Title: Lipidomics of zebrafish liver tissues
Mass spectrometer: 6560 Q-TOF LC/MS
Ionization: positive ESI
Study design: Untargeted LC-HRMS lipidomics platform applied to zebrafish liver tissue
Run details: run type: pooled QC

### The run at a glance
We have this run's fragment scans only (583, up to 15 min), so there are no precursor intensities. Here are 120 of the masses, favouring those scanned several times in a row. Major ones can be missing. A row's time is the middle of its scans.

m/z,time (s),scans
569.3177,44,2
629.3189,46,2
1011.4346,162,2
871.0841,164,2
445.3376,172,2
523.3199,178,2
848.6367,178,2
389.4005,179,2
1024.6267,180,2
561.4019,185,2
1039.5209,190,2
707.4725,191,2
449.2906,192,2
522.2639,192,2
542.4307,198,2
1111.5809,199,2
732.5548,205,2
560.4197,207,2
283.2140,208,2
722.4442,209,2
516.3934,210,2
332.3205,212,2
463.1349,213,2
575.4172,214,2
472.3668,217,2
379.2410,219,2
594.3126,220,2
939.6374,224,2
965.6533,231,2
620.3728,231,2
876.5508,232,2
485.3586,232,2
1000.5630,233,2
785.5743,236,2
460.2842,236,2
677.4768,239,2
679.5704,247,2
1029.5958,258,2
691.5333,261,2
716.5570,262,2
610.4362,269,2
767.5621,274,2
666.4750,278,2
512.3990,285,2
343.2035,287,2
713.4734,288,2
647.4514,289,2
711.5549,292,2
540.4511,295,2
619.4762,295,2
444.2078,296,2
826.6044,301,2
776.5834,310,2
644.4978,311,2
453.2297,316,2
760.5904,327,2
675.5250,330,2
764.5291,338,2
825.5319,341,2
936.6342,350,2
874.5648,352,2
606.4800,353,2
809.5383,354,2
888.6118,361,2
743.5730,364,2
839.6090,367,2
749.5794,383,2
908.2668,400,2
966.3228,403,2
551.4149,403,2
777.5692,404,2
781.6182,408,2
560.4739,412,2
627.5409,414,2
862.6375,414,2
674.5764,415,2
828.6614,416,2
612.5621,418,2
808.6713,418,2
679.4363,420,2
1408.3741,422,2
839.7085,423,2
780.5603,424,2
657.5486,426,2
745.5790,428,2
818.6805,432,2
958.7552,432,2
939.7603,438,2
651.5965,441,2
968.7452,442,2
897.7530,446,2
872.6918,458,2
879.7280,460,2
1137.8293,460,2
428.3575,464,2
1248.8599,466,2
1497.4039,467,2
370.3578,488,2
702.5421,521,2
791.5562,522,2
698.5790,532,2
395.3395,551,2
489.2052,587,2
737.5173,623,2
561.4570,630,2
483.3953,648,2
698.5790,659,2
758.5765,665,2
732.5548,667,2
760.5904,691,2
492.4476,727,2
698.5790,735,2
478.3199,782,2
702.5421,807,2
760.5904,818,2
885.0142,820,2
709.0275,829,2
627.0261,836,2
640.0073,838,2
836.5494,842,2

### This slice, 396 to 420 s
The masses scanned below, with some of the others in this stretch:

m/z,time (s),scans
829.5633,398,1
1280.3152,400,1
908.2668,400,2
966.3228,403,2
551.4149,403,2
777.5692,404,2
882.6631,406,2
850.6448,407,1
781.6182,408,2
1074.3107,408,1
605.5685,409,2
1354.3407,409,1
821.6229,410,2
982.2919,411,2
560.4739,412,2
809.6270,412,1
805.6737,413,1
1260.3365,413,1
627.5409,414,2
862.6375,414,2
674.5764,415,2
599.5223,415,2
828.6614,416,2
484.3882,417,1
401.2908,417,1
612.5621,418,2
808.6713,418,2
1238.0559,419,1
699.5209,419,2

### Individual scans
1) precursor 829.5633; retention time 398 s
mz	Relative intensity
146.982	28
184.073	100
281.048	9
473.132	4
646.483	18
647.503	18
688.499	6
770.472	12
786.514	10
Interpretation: Tentative composition C48H79NO8P+. What was isolated is the M+1 isotope of that ion. Estimated probability 0.71.

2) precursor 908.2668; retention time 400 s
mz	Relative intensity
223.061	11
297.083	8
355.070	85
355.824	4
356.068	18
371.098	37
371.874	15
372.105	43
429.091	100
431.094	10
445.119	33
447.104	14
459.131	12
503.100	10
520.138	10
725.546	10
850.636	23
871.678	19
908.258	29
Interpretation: Reads as siloxane background ion. This scan alone may not settle the call. Estimated probability 0.92.

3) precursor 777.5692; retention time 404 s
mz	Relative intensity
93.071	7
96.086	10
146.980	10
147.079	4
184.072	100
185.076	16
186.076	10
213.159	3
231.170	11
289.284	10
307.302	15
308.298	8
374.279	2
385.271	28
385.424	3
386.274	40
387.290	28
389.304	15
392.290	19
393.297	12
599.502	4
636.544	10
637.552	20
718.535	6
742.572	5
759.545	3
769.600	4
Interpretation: Precursor loses C2H8NO4P to 636.544. Tentative composition C45H79NO7P+. What was isolated is the M+1 isotope of that ion. Estimated probability 0.75.

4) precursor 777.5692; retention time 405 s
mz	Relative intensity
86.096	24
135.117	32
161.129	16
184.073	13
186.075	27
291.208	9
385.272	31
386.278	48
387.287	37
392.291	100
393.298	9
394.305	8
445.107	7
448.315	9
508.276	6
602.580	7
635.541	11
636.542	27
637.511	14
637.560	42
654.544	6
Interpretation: Precursor loses C2H8NO4P to 636.542. Small ions: 135.117 C10H15+, 86.096 C5H12N+.

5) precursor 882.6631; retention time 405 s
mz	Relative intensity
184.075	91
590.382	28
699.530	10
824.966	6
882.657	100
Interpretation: Tentatively the lipid PC 42:4;O (C50H92NO9P, [M+H]+). Estimated probability 0.62.

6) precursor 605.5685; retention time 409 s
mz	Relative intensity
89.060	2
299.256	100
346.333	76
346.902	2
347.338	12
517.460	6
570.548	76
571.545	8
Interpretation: Formula candidates: C38H73N2O3+, score 0.17.

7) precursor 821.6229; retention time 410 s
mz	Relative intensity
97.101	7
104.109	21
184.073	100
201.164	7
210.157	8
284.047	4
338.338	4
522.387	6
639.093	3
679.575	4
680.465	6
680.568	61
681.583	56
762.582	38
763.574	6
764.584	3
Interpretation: Tentatively the lipid SM 42:6;O3 (C47H85N2O7P, [M+H]+). Estimated probability 0.69.

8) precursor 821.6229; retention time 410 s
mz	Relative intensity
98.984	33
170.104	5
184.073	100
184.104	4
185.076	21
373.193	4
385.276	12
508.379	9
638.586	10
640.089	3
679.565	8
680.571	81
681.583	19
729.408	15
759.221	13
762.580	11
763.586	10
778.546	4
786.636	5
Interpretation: Tentatively the lipid SM 42:6;O3 (C47H85N2O7P, [M+H]+). Estimated probability 0.67.

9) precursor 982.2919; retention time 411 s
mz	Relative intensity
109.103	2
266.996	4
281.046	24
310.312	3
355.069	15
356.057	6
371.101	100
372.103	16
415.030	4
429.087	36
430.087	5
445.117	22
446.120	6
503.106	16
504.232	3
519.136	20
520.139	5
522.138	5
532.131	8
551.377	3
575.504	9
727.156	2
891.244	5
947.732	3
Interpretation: Tentative composition C43H52NO25+. Estimated probability 0.57.

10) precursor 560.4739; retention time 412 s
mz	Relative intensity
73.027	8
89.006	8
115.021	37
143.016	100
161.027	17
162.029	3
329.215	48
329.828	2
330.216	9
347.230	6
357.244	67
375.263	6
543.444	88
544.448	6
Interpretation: Precursor loses NH3 to 543.444. Tentatively dodecyl 3-(3-oxo-3-tetradecoxypropyl)sulfanylpropanoate, CCCCCCCCCCCCCCOC(=O)CCSCCC(=O)OCCCCCCCCCCCC or a related isomer (C32H62O4S, [M+NH4]+). Estimated probability 0.66. Class: Carboxylic acids and derivatives.

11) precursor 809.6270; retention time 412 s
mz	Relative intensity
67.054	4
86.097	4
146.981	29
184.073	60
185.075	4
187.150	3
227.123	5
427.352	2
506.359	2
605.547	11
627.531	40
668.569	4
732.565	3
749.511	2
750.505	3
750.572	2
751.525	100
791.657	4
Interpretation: Tentative composition C46H86N2O7P+. This scan alone may not settle the call.

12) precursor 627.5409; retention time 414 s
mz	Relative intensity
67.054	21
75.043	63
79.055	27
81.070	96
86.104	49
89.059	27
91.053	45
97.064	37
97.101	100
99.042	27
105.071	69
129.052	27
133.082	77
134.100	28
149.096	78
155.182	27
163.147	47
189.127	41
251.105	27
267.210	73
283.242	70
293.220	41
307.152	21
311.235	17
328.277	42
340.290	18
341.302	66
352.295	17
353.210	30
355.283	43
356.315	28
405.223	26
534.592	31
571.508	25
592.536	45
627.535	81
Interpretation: Tentative composition C41H71O4+. This scan alone may not settle the call. Estimated probability 0.78.

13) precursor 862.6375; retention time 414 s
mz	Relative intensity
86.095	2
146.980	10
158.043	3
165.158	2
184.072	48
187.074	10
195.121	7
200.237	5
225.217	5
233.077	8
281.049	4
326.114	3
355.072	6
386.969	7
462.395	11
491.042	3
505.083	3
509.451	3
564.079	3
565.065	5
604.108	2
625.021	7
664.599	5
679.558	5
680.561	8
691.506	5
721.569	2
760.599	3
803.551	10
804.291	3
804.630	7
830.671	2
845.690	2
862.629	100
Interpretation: Probably PC 42:6, C50H88NO8P, as [M+H]+. Estimated probability 0.74.

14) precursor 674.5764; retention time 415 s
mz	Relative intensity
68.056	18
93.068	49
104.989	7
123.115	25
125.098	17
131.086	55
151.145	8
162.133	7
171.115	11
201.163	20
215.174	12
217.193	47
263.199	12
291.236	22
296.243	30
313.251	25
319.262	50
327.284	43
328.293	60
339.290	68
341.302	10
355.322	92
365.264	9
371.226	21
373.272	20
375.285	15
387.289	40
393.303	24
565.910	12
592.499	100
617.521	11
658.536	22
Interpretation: Tentative composition C42H76NO5+. This scan alone may not settle the call.

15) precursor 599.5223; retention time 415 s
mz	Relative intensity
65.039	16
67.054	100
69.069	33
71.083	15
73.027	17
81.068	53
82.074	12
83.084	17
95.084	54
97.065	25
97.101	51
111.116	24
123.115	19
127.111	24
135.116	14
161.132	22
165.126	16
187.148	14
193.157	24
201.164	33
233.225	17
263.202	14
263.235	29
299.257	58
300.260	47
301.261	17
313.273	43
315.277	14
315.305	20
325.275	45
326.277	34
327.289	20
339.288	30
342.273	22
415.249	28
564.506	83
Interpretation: Small ions: 161.132 C12H17+, 97.101 C7H13+, 97.065 C6H9O+, 69.069 C5H9+, 67.054 C5H7+.

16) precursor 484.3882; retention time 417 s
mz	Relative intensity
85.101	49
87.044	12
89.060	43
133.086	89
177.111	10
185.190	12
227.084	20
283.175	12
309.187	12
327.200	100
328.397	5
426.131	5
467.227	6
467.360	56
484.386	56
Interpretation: Ion C24H54NO8+, likely [M+NH4]+ of C24H50O8; structure open. Estimated probability 0.87. Class: Organooxygen compounds. This scan alone may not settle the call.
Candidates for C24H50O8 [M+NH4]+, with the chance of each: CCCCCCCCCCOCCOCCOCCOCCOCCOCCOCCO 0.25; CCCCCC(CCC)COCCOCCOCCOCCOCCOCCOCCO 0.04; CCCCCCCCC(C)OCCOCCOCCOCCOCCOCCOCCO (in silico) 0.04; not listed 0.67

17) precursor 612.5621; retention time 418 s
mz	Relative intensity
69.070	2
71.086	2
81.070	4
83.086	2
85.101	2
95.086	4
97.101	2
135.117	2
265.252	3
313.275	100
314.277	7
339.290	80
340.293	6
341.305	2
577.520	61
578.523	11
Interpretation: [M+NH4]+ of DG 16:0_18:1, C37H70O5 (rule-based lipid annotation).

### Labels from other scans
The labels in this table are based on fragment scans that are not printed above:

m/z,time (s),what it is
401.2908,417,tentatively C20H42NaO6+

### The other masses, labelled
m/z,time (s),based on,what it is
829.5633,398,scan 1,perhaps an isotope peak of C48H79NO8P+
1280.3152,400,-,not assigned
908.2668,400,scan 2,probably a siloxane background ion
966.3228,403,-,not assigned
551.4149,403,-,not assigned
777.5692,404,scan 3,perhaps an isotope peak of C45H79NO7P+
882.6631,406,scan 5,"tentatively PC 42:4;O, C50H92NO9P [M+H]+"
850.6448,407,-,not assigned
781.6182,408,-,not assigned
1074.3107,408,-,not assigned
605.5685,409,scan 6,not assigned
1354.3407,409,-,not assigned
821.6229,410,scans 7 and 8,"tentatively SM 42:6;O3, C47H85N2O7P [M+H]+"
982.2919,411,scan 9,tentatively C43H52NO25+
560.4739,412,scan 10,"tentatively dodecyl 3-(3-oxo-3-tetradecoxypropyl)sulfanylpropanoate or an isomer, C32H62O4S [M+NH4]+, usually a lab contaminant"
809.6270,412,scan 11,tentatively C46H86N2O7P+
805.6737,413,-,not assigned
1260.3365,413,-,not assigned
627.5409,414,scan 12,tentatively C41H71O4+
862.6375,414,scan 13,"likely PC 42:6, C50H88NO8P [M+H]+"
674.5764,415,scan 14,tentatively C42H76NO5+
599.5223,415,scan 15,not assigned
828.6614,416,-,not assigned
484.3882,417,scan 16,probably C24H50O8 [M+NH4]+
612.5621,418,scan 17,"DG 16:0_18:1, C37H70O5 [M+NH4]+"
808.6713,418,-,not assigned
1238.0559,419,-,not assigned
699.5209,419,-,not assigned